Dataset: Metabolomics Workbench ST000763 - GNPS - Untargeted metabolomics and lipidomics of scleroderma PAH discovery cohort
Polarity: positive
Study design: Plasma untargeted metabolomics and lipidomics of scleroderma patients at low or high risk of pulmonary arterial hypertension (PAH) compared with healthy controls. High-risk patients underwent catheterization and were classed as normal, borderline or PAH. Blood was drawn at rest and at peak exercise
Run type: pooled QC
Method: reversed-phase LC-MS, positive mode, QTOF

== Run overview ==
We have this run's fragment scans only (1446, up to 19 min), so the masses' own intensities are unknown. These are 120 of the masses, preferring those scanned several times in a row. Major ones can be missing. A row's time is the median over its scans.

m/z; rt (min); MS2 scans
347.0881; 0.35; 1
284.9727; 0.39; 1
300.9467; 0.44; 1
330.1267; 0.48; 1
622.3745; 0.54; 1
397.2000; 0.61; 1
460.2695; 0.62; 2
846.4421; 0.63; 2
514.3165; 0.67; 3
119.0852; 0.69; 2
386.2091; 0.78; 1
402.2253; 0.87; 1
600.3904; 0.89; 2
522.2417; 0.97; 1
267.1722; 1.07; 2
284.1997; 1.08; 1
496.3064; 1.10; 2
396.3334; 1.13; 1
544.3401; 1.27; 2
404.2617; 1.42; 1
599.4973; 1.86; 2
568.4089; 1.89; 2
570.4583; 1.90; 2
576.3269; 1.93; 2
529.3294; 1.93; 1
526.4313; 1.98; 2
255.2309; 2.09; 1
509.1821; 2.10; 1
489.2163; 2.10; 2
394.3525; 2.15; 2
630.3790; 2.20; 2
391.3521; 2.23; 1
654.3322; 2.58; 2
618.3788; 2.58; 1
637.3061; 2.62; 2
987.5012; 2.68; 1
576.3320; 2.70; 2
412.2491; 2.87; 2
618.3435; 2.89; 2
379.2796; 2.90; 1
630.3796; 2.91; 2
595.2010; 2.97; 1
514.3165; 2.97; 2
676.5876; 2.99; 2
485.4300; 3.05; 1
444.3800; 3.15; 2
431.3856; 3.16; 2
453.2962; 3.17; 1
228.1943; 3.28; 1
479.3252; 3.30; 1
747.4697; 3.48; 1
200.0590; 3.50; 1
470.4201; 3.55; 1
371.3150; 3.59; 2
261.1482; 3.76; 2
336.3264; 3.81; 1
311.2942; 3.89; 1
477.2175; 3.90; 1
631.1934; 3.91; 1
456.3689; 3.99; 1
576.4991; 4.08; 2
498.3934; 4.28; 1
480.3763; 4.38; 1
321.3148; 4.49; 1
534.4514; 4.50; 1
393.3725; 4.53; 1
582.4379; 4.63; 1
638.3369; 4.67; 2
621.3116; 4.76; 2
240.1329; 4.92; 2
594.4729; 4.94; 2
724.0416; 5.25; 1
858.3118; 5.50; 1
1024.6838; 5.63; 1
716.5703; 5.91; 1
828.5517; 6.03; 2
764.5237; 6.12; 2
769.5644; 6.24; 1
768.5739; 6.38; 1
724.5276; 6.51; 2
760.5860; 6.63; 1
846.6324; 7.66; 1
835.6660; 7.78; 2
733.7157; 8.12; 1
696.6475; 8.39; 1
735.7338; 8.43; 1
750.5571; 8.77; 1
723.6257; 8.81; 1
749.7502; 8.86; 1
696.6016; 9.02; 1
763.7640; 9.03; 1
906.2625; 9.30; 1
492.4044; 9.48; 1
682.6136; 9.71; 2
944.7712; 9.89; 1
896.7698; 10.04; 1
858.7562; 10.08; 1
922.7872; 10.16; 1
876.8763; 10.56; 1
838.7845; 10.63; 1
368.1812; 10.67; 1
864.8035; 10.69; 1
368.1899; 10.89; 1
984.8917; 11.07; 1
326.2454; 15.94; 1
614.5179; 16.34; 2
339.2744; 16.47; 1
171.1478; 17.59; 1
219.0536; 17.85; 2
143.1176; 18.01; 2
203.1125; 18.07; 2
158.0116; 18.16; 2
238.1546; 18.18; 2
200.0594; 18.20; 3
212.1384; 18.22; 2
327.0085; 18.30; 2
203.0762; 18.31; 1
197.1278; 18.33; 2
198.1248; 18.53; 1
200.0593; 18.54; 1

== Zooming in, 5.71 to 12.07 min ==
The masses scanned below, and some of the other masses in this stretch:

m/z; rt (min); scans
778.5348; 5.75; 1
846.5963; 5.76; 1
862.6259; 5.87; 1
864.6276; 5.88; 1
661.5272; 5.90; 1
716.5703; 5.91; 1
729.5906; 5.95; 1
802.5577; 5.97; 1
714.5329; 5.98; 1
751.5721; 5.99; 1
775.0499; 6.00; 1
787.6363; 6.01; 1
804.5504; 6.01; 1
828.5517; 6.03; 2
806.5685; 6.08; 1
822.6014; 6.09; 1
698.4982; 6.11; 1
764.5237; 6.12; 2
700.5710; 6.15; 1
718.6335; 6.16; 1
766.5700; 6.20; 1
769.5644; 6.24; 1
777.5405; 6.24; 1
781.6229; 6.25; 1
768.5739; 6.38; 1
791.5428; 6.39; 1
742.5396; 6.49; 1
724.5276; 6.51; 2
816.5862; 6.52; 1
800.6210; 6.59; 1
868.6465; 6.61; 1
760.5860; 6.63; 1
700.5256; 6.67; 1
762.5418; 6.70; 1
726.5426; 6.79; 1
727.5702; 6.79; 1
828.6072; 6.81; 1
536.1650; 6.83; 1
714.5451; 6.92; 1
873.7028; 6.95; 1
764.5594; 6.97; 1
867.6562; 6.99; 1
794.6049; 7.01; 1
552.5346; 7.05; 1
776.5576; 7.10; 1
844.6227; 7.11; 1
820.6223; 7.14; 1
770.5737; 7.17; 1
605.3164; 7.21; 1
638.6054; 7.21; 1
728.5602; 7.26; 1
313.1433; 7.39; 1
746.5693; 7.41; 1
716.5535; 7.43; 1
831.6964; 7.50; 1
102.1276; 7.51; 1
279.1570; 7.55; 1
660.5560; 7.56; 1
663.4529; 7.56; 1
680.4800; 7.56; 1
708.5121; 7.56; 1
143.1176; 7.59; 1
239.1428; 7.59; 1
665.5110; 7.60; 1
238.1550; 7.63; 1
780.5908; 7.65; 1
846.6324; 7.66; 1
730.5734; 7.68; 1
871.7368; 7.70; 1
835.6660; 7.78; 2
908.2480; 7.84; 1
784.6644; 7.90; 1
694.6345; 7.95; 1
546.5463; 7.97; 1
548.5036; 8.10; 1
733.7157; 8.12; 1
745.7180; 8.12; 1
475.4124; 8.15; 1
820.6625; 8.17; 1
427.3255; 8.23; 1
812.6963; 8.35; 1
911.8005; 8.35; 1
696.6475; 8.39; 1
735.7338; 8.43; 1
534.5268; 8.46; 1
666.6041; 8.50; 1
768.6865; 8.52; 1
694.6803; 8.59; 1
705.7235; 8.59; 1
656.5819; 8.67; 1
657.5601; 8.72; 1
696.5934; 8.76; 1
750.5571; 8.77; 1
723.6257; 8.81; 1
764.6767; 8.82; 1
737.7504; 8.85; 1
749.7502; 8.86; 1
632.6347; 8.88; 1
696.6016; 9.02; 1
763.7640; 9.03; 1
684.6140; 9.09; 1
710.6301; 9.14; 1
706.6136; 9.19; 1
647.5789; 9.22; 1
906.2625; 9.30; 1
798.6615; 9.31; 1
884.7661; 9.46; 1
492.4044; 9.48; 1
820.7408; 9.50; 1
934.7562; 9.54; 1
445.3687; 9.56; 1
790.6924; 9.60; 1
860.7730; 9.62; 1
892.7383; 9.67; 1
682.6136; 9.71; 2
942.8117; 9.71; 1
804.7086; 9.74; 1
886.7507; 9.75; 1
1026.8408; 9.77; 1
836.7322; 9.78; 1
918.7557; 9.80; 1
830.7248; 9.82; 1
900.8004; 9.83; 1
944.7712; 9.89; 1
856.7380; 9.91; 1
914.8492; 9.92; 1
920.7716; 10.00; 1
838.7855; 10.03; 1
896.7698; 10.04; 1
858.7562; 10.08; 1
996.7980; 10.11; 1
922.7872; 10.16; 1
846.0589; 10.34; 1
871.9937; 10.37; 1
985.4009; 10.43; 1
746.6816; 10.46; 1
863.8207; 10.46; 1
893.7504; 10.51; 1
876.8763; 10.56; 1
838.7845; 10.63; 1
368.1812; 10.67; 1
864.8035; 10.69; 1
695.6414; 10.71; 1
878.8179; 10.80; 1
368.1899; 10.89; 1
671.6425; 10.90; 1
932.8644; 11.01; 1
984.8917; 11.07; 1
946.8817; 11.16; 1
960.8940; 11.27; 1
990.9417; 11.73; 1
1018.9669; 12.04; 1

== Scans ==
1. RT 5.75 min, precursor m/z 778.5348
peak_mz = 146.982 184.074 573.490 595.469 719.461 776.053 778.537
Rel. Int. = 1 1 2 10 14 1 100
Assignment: Best ion formula, uncertain: C42H78NNaO8P+.
Peaks: m/z 146.982 C2H5NaO4P+; m/z 719.461 C39H69NaO8P+ loss of C3H9N; m/z 778.537 C42H78NNaO8P+ (precursor)

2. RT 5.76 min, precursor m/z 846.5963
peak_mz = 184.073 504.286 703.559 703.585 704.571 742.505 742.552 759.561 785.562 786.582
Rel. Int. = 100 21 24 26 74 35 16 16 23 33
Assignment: Precursor ion composition C49H85NO8P+; no structure assigned.
Peaks: m/z 184.073 C5H15NO4P+; m/z 504.286 C28H43NO5P+; m/z 742.505 C48H71O4P+•; m/z 742.552 C45H77NO5P+ loss of C4H8O3; m/z 786.582 C47H81NO6P+ loss of C2H4O2

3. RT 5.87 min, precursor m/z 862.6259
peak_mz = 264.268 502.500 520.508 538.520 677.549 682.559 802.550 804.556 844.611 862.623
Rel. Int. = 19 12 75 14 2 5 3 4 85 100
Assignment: Tentatively the lipid Hex2Cer 34:1;O2 (C46H87NO13, [M+H]+).
Peaks: m/z 264.268 C18H34N+; m/z 502.500 C34H64NO+; m/z 520.508 C34H66NO2+; m/z 538.520 C34H68NO3+; m/z 682.559 C40H76NO7+ loss of C6H12O6; m/z 844.611 C46H86NO12+ loss of H2O; m/z 862.623 C46H88NO13+ (precursor)

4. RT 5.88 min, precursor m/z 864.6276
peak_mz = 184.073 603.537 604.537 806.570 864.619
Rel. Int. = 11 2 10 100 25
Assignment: Best ion formula, uncertain: C46H88NO13+. The selected precursor is its M+2 isotope peak.

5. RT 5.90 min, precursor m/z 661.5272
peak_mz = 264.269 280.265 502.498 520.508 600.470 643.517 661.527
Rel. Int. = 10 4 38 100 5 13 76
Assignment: Probably PE-Cer 34:1;O2, C36H73N2O6P, as [M+H]+.
Peaks: m/z 264.269 C18H34N+; m/z 502.498 C34H64NO+; m/z 520.508 C34H66NO2+ loss of C2H8NO4P; m/z 643.517 C36H72N2O5P+ loss of H2O; m/z 661.527 C36H74N2O6P+ (precursor)

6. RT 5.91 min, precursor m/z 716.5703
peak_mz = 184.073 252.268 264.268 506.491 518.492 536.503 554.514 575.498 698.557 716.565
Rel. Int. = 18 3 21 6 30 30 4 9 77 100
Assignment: Likely formula C40H77NO9 ([M+H]+, ion C40H78NO9+). Class: Sphingolipids.
Peaks: m/z 252.268 C17H34N+; m/z 264.268 C18H34N+; m/z 506.491 C33H64NO2+; m/z 518.492 C34H64NO2+ loss of C6H14O7; m/z 536.503 C34H66NO3+ loss of C6H12O6; m/z 554.514 C34H68NO4+ loss of C6H10O5; m/z 698.557 C40H76NO8+ loss of H2O; m/z 716.565 C40H78NO9+ (precursor)

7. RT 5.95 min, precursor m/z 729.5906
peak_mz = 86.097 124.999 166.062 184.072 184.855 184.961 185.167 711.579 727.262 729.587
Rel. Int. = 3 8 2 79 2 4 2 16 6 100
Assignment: Lipid: SM 36:2;O2 (C41H81N2O6P, [M+H]+).
Peaks: m/z 86.097 C5H12N+; m/z 124.999 C2H6O4P+; m/z 711.579 C41H80N2O5P+ loss of H2O; m/z 729.587 C41H82N2O6P+ (precursor)

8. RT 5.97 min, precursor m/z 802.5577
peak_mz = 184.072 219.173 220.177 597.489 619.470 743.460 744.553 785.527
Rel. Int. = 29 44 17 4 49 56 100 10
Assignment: [M+NH4]+ of C48H69N3O6; best candidate, uncertain: Irganox 3114, CC(C)(C)c1cc(Cn2c(=O)n(Cc3cc(C(C)(C)C)c(O)c(C(C)(C)C)c3)c(=O)n(Cc3cc(C(C)(C)C)c(O)c(C(C)(C)C)c3)c2=O)cc(C(C)(C)C)c1O. The selected precursor is its M+1 isotope peak.

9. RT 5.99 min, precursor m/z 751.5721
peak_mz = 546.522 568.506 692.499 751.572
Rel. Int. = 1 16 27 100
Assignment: Elutes with scan 7, and the two masses fit one molecule, C41H81N2O6P, as [M+H]+ there and [M+Na]+ here. That would make the ion C41H81N2NaO6P+.
Peaks: m/z 692.499 C38H72NNaO6P+ loss of C3H9N; m/z 751.572 C41H81N2NaO6P+ (precursor)

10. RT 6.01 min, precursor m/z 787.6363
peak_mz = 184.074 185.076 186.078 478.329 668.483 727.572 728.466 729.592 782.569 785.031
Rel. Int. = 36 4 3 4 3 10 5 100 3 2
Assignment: Tentatively the lipid SM 39:2;O3 (C44H87N2O7P, [M+H]+). This scan alone may not settle the call.
Peaks: m/z 184.074 C5H15NO4P+; m/z 727.572 C41H80N2O6P+ loss of C3H8O; m/z 729.592 C41H82N2O6P+ loss of C3H6O

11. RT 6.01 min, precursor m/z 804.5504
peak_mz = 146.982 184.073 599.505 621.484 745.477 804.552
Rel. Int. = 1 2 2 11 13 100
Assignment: Likely formula C44H80NO8P ([M+Na]+, ion C44H80NNaO8P+). Class: Glycerophospholipids.
Peaks: m/z 146.982 C2H5NaO4P+; m/z 599.505 C39H67O4+; m/z 745.477 C41H71NaO8P+ loss of C3H9N; m/z 804.552 C44H80NNaO8P+ (precursor)

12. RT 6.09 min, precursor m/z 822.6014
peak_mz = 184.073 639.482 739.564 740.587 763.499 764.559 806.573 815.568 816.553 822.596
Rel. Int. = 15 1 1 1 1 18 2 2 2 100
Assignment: Formula only (level 4): ion C47H85NO8P+; adduct uncertain.
Peaks: m/z 184.073 C5H15NO4P+; m/z 739.564 C43H80O7P+ loss of C4H5NO; m/z 764.559 C44H79NO7P+ loss of C3H6O; m/z 806.573 C46H81NO8P+ loss of CH4; m/z 822.596 C47H85NO8P+ (precursor)

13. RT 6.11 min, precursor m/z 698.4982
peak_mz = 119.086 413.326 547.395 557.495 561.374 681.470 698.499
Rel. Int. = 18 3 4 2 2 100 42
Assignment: Best ion formula, uncertain: C42H68NO7+.
Candidates for C42H64O7 [M+NH4]+, with the chance of each: CCCCCCCCCCCCCCCCCC(=O)OCC(O)C1OC(c2ccc(C)c(C)c2)OC2COC(c3ccc(C)c(C)c3)OC21: 0.14; something else: 0.86
Peaks: m/z 119.086 C9H11+; m/z 681.470 C42H65O7+ loss of NH3; m/z 698.499 C42H68NO7+ (precursor)

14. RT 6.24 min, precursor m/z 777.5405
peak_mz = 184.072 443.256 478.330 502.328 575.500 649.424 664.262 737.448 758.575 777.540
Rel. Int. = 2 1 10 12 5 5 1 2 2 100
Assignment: Tentatively the lipid PS 34:2 (C40H74NO10P, [M+NH4]+). This scan alone may not settle the call.
Peaks: m/z 443.256 C23H40O6P+; m/z 478.330 C24H49NO6P+; m/z 502.328 C26H49NO6P+; m/z 649.424 C37H62O7P+; m/z 777.540 C40H78N2O10P+ (precursor)

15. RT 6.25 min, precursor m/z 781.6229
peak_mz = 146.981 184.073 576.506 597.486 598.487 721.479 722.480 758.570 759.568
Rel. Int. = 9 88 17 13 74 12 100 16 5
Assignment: Composition C45H86N2O6P+; not identified further.

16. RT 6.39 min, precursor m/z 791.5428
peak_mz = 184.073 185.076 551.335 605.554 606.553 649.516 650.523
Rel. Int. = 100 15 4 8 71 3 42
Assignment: Best ion formula, uncertain: C45H77NO8P+. The selected precursor is its M+1 isotope peak.

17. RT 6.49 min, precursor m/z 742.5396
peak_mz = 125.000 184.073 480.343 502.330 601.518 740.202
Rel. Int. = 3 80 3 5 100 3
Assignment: Composition C41H77NO8P+; not identified further. Class: Glycerophospholipids.
Peaks: m/z 184.073 C5H15NO4P+; m/z 502.330 C26H49NO6P+; m/z 601.518 C39H69O4+ loss of C2H8NO4P

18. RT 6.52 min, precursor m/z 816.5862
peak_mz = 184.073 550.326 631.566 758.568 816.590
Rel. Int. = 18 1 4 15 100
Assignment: Likely formula C48H82NO7P ([M+H]+, ion C48H83NO7P+). Class: Glycerophospholipids.
Peaks: m/z 184.073 C5H15NO4P+; m/z 631.566 C41H75O4+ loss of C7H8NO3P; m/z 816.590 C48H83NO7P+ (precursor)

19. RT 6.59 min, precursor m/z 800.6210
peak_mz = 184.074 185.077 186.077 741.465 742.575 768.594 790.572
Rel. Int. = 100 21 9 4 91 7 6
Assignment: Precursor ion composition C45H87NO8P+; no structure assigned.
Peaks: m/z 184.074 C5H15NO4P+; m/z 742.575 C42H81NO7P+ loss of C3H6O

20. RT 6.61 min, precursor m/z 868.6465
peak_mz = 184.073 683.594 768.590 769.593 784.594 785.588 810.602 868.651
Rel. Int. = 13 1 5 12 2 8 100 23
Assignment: Best ion formula, uncertain: C49H91NO9P+. This ion alone may not settle the call.
Peaks: m/z 184.073 C5H15NO4P+; m/z 768.590 C44H83NO7P+ loss of C5H8O2; m/z 769.593 C48H82O5P+; m/z 810.602 C46H85NO8P+ loss of C3H6O; m/z 868.651 C49H91NO9P+ (precursor)

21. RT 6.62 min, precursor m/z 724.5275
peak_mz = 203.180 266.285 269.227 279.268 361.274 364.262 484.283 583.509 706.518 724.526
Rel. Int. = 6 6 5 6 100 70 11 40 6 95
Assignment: Tentatively the lipid PE O-36:5 (C41H74NO7P, [M+H]+).
Peaks: m/z 203.180 C15H23+; m/z 266.285 C18H36N+; m/z 269.227 C20H29+; m/z 279.268 C19H35O+; m/z 361.274 C23H37O3+; m/z 484.283 C25H43NO6P+; m/z 583.509 C39H67O3+ loss of C2H8NO4P; m/z 706.518 C41H73NO6P+ loss of H2O; m/z 724.526 C41H75NO7P+ (precursor)

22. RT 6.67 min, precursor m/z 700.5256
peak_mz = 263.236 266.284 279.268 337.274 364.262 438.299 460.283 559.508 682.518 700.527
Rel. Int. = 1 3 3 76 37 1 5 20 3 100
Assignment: Tentatively the lipid PE O-34:3 (C39H74NO7P, [M+H]+).
Peaks: m/z 279.268 C19H35O+; m/z 337.274 C21H37O3+; m/z 460.283 C23H43NO6P+; m/z 559.508 C37H67O3+ loss of C2H8NO4P; m/z 700.527 C39H75NO7P+ (precursor)

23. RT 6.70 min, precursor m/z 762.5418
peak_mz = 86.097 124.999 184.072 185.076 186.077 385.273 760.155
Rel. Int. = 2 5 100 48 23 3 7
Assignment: Level 3: PC O-36:7 | C44H76NO7P | [M+H]+.
Peaks: m/z 124.999 C2H6O4P+; m/z 184.072 C5H15NO4P+

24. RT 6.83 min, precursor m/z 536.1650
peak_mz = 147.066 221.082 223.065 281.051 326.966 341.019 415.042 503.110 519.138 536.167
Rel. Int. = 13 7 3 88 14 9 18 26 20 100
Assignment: Reads as siloxane background ion.

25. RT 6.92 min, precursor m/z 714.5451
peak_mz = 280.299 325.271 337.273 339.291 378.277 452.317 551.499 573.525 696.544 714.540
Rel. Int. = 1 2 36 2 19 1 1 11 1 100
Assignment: Best ion formula, uncertain: C40H77NO7P+.
Peaks: m/z 337.273 C21H37O3+; m/z 339.291 C21H39O3+; m/z 573.525 C38H69O3+ loss of C2H8NO4P; m/z 714.540 C40H77NO7P+ (precursor)

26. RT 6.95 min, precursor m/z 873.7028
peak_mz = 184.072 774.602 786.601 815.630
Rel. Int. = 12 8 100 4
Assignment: Likely formula C49H94NO8P ([M+NH4]+, ion C49H98N2O8P+). Class: Glycerophospholipids.
Peaks: m/z 184.072 C5H15NO4P+; m/z 774.602 C43H85NO8P+ loss of C6H13N; m/z 786.601 C44H85NO8P+ loss of C5H13N

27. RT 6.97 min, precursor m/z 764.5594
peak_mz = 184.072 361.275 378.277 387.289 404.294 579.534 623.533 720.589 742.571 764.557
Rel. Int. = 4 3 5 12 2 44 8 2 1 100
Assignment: Composition C44H79NO7P+; not identified further. Class: Glycerophospholipids.
Peaks: m/z 184.072 C5H15NO4P+; m/z 361.275 C23H37O3+; m/z 387.289 C25H39O3+; m/z 579.534 C37H71O4+ loss of C7H8NO3P; m/z 764.557 C44H79NO7P+ (precursor)

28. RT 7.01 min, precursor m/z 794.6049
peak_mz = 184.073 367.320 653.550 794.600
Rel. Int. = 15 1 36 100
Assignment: Tentatively the lipid PC O-38:5 (C46H84NO7P, [M+H]+).
Peaks: m/z 184.073 C5H15NO4P+; m/z 794.600 C46H85NO7P+ (precursor)

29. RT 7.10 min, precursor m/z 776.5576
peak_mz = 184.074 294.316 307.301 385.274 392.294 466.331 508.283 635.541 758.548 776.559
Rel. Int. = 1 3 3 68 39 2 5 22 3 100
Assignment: Tentatively the lipid PE O-40:7 (C45H78NO7P, [M+H]+).
Peaks: m/z 294.316 C20H40N+; m/z 307.301 C21H39O+; m/z 385.274 C25H37O3+; m/z 508.283 C27H43NO6P+; m/z 635.541 C43H71O3+ loss of C2H8NO4P; m/z 758.548 C45H77NO6P+ loss of H2O; m/z 776.559 C45H79NO7P+ (precursor)

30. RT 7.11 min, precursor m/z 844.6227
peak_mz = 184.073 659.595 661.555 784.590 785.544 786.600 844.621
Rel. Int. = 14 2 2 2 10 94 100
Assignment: Best ion formula, uncertain: C48H88NNaO7P+. This ion alone may not settle the call.

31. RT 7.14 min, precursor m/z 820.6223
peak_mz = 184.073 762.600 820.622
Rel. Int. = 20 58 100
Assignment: Best ion formula, uncertain: C48H87NO7P+. This scan alone may not settle the call.

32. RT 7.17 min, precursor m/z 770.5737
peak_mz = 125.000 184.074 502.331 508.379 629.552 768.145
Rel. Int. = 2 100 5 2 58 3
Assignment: Composition C43H81NO8P+; not identified further. Class: Glycerophospholipids.
Peaks: m/z 184.074 C5H15NO4P+; m/z 502.331 C26H49NO6P+; m/z 629.552 C41H73O4+ loss of C2H8NO4P

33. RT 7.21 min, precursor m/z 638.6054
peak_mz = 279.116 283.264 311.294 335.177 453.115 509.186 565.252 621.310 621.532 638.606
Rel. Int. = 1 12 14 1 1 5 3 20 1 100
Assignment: Best ion formula, uncertain: C40H80NO4+.

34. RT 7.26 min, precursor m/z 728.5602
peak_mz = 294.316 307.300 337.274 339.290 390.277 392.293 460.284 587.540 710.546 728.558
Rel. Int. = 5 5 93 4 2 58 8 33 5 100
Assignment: Tentatively the lipid PE O-36:3 (C41H78NO7P, [M+H]+).
Peaks: m/z 294.316 C20H40N+; m/z 307.300 C21H39O+; m/z 337.274 C21H37O3+; m/z 339.290 C21H39O3+; m/z 460.284 C23H43NO6P+; m/z 587.540 C39H71O3+ loss of C2H8NO4P; m/z 710.546 C41H77NO6P+ loss of H2O; m/z 728.558 C41H79NO7P+ (precursor)

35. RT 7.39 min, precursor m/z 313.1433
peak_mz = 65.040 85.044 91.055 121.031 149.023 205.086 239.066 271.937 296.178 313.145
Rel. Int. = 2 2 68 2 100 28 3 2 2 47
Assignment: Likely Benzyl butyl phthalate, CCCCOC(=O)c1ccccc1C(=O)OCc1ccccc1 or a close isomer (C19H20O4, [M+H]+). Class: Benzene and substituted derivatives.
Candidates for C19H20O4 [M+H]+, with the chance of each: Benzyl butyl phthalate, CCCCOC(=O)c1ccccc1C(=O)OCc1ccccc1: 0.45; something else: 0.55
Peaks: m/z 91.055 C7H7+; m/z 149.023 C8H5O3+ loss of C11H16O; m/z 205.086 C12H13O3+ loss of C7H8O; m/z 313.145 C19H21O4+ (precursor)

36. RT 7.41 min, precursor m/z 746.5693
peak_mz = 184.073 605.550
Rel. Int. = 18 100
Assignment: Composition C41H81NO8P+; not identified further. Class: Glycerophospholipids.
Peaks: m/z 184.073 C5H15NO4P+; m/z 605.550 C39H73O4+ loss of C2H8NO4P

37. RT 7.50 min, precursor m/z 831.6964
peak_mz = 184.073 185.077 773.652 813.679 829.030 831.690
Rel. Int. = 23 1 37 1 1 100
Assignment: Probably SM 42:1;O3, C47H95N2O7P, as [M+H]+. This scan alone may not settle the call.
Peaks: m/z 184.073 C5H15NO4P+; m/z 773.652 C44H90N2O6P+ loss of C3H6O; m/z 831.690 C47H96N2O7P+ (precursor)

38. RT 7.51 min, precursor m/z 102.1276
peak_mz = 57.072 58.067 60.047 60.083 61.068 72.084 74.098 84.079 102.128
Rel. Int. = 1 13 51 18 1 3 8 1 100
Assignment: Best ion formula, uncertain: C6H16N+.

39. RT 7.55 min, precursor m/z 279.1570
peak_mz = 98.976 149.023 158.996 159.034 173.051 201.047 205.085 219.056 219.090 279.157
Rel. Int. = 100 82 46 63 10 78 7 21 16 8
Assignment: Probably not a sample metabolite as such: calcium adduct ion, CaC10H27N2O4+.

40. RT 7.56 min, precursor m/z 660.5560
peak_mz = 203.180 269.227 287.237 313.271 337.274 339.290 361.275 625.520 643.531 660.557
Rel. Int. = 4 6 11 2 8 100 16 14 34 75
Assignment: The fragments point to diacylglycerol: DG 18:1_20:4, C41H70O5, [M+NH4]+.
Peaks: m/z 269.227 C20H29+; m/z 287.237 C20H31O+; m/z 337.274 C21H37O3+; m/z 339.290 C21H39O3+; m/z 361.275 C23H37O3+; m/z 625.520 C41H69O4+ loss of H2O + NH3; m/z 643.531 C41H71O5+ loss of NH3; m/z 660.557 C41H74NO5+ (precursor)

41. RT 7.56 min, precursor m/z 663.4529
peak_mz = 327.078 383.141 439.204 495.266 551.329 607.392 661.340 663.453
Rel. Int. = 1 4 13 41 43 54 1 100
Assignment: [M+H]+, C42H63O4P, CC(C)(C)c1ccc(OP(=O)(Oc2ccc(C(C)(C)C)cc2C(C)(C)C)Oc2ccc(C(C)(C)C)cc2C(C)(C)C)c(C(C)(C)C)c1, Tris(2,4-di-tert-butylphenyl)phosphate [level 2]. Belongs to Organic phosphoric acids and derivatives.
Peaks: m/z 383.141 C22H24O4P+; m/z 439.204 C26H32O4P+; m/z 495.266 C30H40O4P+ loss of C12H24; m/z 551.329 C34H48O4P+ loss of C8H16; m/z 607.392 C38H56O4P+ loss of C4H8; m/z 663.453 C42H64O4P+ (precursor)

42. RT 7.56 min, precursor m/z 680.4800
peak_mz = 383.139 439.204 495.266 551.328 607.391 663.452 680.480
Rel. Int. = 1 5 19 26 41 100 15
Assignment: Comes out with scan 41, and the two masses fit one molecule, C42H63O4P, as [M+H]+ there and [M+NH4]+ here. Likely Tris(2,4-di-tert-butylphenyl)phosphate, CC(C)(C)c1ccc(OP(=O)(Oc2ccc(C(C)(C)C)cc2C(C)(C)C)Oc2ccc(C(C)(C)C)cc2C(C)(C)C)c(C(C)(C)C)c1 (C42H63O4P, [M+NH4]+). Class: Organic phosphoric acids and derivatives.
Candidates for C42H63O4P [M+NH4]+, with the chance of each: Tris(2,4-di-tert-butylphenyl)phosphate, CC(C)(C)c1ccc(OP(=O)(Oc2ccc(C(C)(C)C)cc2C(C)(C)C)Oc2ccc(C(C)(C)C)cc2C(C)(C)C)c(C(C)(C)C)c1: 0.73; tris(3,5-ditert-butylphenyl) phosphate, CC(C)(C)c1cc(OP(=O)(Oc2cc(C(C)(C)C)cc(C(C)(C)C)c2)Oc2cc(C(C)(C)C)cc(C(C)(C)C)c2)cc(C(C)(C)C)c1: 0.04; something else: 0.23
Peaks: m/z 439.204 C26H32O4P+; m/z 495.266 C30H40O4P+ loss of C12H27N; m/z 551.328 C34H48O4P+ loss of C8H19N; m/z 607.391 C38H56O4P+ loss of C4H11N; m/z 663.452 C42H64O4P+ loss of NH3; m/z 680.480 C42H67NO4P+ (precursor)

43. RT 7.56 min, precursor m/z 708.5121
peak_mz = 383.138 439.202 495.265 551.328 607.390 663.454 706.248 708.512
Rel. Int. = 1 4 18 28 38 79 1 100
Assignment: Tentative formulas, best first: C44H71NO4P+, score 0.11. Mass differences fit C2H7N to 663.454.

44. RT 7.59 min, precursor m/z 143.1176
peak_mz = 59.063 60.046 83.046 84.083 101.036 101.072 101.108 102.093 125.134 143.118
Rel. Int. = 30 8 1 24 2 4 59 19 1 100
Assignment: Best ion formula, uncertain: C7H15N2O+. This ion alone may not settle the call.

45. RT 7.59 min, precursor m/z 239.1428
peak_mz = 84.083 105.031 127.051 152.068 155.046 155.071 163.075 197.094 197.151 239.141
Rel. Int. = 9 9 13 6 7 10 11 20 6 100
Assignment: Unknown.

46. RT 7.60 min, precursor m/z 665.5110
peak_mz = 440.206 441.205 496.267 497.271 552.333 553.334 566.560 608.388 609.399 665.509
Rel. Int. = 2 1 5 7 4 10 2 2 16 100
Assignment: Comes out with scan 40, and together they fit one molecule, C41H70O5, as [M+NH4]+ there and [M+Na]+ here. That would make the ion C41H70NaO5+.

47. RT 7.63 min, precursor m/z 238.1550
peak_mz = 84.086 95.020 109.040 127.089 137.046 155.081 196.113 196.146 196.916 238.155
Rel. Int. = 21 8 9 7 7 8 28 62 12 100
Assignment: Best ion formula, uncertain: C12H20N3O2+. This scan alone may not settle the call.

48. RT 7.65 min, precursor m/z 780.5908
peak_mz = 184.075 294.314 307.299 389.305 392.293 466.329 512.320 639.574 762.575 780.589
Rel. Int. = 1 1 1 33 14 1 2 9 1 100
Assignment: Tentatively the lipid PE O-40:5 (C45H82NO7P, [M+H]+).
Peaks: m/z 389.305 C25H41O3+; m/z 639.574 C43H75O3+ loss of C2H8NO4P; m/z 780.589 C45H83NO7P+ (precursor)

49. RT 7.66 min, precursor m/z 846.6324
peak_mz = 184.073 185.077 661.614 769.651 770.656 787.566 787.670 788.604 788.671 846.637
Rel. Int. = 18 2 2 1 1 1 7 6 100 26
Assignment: Best ion formula, uncertain: C48H90NNaO7P+. This scan alone may not settle the call. Much of the strong signal is not assigned to this ion.

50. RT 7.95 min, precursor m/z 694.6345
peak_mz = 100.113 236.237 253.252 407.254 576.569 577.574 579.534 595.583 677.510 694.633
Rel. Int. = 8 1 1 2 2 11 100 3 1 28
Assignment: Best ion formula, uncertain: C43H84NO5+.
Peaks: m/z 100.113 C6H14N+; m/z 579.534 C37H71O4+ loss of C6H13NO; m/z 694.633 C43H84NO5+ (precursor)

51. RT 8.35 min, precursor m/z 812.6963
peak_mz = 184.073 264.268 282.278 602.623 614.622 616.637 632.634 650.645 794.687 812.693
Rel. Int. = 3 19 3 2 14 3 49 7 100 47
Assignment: Composition C48H94NO8+; not identified further. Class: Sphingolipids.
Peaks: m/z 264.268 C18H34N+; m/z 614.622 C42H80NO+ loss of C6H14O7; m/z 632.634 C42H82NO2+ loss of C6H12O6; m/z 650.645 C42H84NO3+ loss of C6H10O5; m/z 794.687 C48H92NO7+ loss of H2O; m/z 812.693 C48H94NO8+ (precursor)

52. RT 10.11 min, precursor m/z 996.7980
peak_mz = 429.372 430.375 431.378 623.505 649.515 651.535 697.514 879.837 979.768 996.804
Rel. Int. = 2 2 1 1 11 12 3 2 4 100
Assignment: Level 3: TG 62:12 | C65H102O6 | [M+NH4]+. Only the total of carbons and double bonds is known.
Peaks: m/z 429.372 C29H49O2+; m/z 623.505 C41H67O4+; m/z 651.535 C43H71O4+; m/z 996.804 C65H106NO6+ (precursor)

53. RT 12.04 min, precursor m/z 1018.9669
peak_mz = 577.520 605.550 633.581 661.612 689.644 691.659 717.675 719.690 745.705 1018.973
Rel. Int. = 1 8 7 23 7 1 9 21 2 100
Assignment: Best ion formula, uncertain: C65H128NO6+.
Peaks: m/z 605.550 C39H73O4+; m/z 633.581 C41H77O4+; m/z 661.612 C43H81O4+; m/z 689.644 C45H85O4+; m/z 717.675 C47H89O4+; m/z 719.690 C47H91O4+; m/z 745.705 C49H93O4+; m/z 1018.973 C65H128NO6+ (precursor)

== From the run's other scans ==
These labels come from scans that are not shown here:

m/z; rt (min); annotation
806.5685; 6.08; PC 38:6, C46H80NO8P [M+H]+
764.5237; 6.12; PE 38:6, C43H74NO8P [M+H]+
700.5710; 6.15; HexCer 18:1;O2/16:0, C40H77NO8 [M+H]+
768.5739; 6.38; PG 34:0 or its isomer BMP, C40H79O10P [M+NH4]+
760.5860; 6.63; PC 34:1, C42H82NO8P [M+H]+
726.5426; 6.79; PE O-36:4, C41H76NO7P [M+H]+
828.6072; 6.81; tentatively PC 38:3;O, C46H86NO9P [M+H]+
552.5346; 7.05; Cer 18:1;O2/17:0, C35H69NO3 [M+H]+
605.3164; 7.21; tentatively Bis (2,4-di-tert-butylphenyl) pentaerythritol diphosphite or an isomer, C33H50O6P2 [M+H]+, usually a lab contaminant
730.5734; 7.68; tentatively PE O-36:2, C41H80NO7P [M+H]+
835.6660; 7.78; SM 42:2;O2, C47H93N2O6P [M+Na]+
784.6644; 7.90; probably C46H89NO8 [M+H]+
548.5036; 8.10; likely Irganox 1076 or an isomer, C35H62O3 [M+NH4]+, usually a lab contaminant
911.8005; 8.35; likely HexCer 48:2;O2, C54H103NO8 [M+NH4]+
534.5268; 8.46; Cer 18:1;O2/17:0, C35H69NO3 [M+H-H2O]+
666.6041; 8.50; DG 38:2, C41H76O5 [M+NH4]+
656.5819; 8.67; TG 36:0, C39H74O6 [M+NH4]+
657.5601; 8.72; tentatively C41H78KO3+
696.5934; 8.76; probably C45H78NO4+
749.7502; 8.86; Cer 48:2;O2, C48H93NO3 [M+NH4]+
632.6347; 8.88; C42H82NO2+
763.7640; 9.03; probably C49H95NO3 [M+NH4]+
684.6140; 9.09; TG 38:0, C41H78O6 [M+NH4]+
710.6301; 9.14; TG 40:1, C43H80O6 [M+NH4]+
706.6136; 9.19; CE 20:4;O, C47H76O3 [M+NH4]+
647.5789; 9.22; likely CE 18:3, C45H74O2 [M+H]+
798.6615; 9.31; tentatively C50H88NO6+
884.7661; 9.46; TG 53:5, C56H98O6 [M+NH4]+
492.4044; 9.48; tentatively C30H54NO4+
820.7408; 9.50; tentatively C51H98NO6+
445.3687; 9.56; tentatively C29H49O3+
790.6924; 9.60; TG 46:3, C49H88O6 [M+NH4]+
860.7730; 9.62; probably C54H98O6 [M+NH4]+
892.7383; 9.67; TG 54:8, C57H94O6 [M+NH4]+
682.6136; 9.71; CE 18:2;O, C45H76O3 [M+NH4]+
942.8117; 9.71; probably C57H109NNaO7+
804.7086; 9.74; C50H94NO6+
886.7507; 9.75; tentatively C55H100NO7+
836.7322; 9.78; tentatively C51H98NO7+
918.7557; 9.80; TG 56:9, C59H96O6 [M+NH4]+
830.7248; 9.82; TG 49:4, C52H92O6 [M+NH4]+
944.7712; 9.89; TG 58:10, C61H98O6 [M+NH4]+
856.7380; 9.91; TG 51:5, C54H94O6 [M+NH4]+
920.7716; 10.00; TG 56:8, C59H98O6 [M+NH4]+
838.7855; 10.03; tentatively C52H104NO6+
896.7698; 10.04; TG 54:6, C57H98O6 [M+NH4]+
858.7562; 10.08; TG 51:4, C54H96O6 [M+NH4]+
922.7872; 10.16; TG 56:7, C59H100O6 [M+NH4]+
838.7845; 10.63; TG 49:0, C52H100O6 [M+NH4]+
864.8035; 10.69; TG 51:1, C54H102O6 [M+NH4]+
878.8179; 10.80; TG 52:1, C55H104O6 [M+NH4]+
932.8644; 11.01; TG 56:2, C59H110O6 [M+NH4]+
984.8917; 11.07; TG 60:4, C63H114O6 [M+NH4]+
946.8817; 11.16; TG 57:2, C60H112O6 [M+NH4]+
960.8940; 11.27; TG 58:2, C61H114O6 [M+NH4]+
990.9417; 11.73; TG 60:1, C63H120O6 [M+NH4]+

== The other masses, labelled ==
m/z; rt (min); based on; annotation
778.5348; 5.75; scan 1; tentatively C42H78NNaO8P+
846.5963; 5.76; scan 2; C49H85NO8P+
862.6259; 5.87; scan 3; tentatively Hex2Cer 34:1;O2, C46H87NO13 [M+H]+
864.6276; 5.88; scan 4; perhaps an isotope peak of C46H88NO13+
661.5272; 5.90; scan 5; likely PE-Cer 34:1;O2, C36H73N2O6P [M+H]+
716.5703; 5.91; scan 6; probably C40H77NO9 [M+H]+
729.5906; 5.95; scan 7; SM 36:2;O2, C41H81N2O6P [M+H]+
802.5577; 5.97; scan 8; perhaps an isotope peak of C48H73N4O6+
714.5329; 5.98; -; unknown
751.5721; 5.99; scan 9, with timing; probably [M+Na]+ of the molecule that gives 729.5906 (SM 36:2;O2)
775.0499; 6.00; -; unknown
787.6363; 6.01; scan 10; tentatively SM 39:2;O3, C44H87N2O7P [M+H]+
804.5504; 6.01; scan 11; probably C44H80NO8P [M+Na]+
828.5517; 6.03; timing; probably [M+Na]+ of the molecule that gives 806.5685 (PC 38:6)
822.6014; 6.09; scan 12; C47H85NO8P+
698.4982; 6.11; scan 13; tentatively C42H68NO7+
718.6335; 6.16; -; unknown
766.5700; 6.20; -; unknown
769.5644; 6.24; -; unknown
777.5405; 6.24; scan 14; tentatively PS 34:2, C40H74NO10P [M+NH4]+
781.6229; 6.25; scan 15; probably C45H86N2O6P+
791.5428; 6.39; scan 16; perhaps an isotope peak of C45H77NO8P+
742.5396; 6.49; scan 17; C41H77NO8P+
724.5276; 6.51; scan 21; tentatively PE O-36:5, C41H74NO7P [M+H]+
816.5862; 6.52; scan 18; probably C48H82NO7P [M+H]+
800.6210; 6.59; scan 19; C45H87NO8P+
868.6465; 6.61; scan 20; tentatively C49H91NO9P+
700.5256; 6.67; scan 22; tentatively PE O-34:3, C39H74NO7P [M+H]+
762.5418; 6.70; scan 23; PC O-36:7, C44H76NO7P [M+H]+
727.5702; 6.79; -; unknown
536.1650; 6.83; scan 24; probably a siloxane background ion
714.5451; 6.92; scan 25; tentatively C40H77NO7P+
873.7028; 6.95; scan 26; probably C49H94NO8P [M+NH4]+
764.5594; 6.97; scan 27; C44H79NO7P+
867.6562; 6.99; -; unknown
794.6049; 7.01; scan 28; tentatively PC O-38:5, C46H84NO7P [M+H]+
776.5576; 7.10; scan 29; tentatively PE O-40:7, C45H78NO7P [M+H]+
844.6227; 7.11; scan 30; tentatively C48H88NNaO7P+
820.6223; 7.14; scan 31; tentatively C48H87NO7P+
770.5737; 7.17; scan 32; C43H81NO8P+
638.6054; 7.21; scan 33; tentatively C40H80NO4+
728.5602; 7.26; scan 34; tentatively PE O-36:3, C41H78NO7P [M+H]+
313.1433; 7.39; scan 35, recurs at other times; likely Benzyl butyl phthalate or an isomer, C19H20O4 [M+H]+, usually a lab contaminant (perhaps background, or a peak's tail)
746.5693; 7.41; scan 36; C41H81NO8P+
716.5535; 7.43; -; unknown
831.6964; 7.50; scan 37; likely SM 42:1;O3, C47H95N2O7P [M+H]+
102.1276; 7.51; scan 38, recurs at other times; tentatively C6H16N+ (perhaps background, or a peak's tail)
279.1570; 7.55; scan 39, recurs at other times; probably a calcium adduct ion (perhaps background, or a peak's tail)
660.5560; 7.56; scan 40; DG 18:1_20:4, C41H70O5 [M+NH4]+
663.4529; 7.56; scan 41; putatively Tris(2,4-di-tert-butylphenyl)phosphate, C42H63O4P [M+H]+, usually a lab contaminant
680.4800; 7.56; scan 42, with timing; probably [M+NH4]+ of the molecule that gives 663.4529 (putatively Tris(2,4-di-tert-butylphenyl)phosphate), usually a lab contaminant
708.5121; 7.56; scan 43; unknown
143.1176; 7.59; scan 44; tentatively C7H15N2O+
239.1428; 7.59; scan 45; unknown
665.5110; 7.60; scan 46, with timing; probably [M+Na]+ of the molecule that gives 660.5560 (DG 18:1_20:4)
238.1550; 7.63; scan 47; tentatively C12H20N3O2+
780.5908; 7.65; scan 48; tentatively PE O-40:5, C45H82NO7P [M+H]+
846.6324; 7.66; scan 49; tentatively C48H90NNaO7P+ (the spectrum may be mixed)
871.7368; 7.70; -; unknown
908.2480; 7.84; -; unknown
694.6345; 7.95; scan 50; tentatively C43H84NO5+
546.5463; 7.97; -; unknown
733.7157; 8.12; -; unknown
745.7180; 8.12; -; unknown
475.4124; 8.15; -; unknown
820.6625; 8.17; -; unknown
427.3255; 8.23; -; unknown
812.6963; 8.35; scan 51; C48H94NO8+
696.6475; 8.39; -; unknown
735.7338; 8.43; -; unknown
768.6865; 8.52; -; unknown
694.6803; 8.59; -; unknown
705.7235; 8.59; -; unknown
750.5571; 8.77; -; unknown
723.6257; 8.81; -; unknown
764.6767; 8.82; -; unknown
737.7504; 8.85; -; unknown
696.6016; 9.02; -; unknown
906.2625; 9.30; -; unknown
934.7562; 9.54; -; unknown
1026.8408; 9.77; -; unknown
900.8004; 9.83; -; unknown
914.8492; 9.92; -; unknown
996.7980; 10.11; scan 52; TG 62:12, C65H102O6 [M+NH4]+
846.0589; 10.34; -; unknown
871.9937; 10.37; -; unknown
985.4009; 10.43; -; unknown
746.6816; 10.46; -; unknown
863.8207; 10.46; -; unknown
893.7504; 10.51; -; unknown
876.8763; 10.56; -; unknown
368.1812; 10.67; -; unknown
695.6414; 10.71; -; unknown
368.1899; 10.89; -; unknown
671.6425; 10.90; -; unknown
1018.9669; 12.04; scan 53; tentatively C65H128NO6+

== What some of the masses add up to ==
- At 5.95 min, 2 masses probably come from one molecule, SM 36:2;O2 (C41H81N2O6P): 729.5906 [M+H]+ and 751.5721 [M+Na]+.
- At 6.08 min, 2 masses probably come from one molecule, PC 38:6 (C46H80NO8P): 806.5685 [M+H]+ and 828.5517 [M+Na]+.
- At 7.56 min, 2 masses probably come from one molecule, DG 18:1_20:4 (C41H70O5): 660.5560 [M+NH4]+ and 665.5110 [M+Na]+.
- At 7.56 min, 2 masses probably come from one molecule, putatively Tris(2,4-di-tert-butylphenyl)phosphate (C42H63O4P), usually a lab contaminant: 663.4529 [M+H]+ and 680.4800 [M+NH4]+.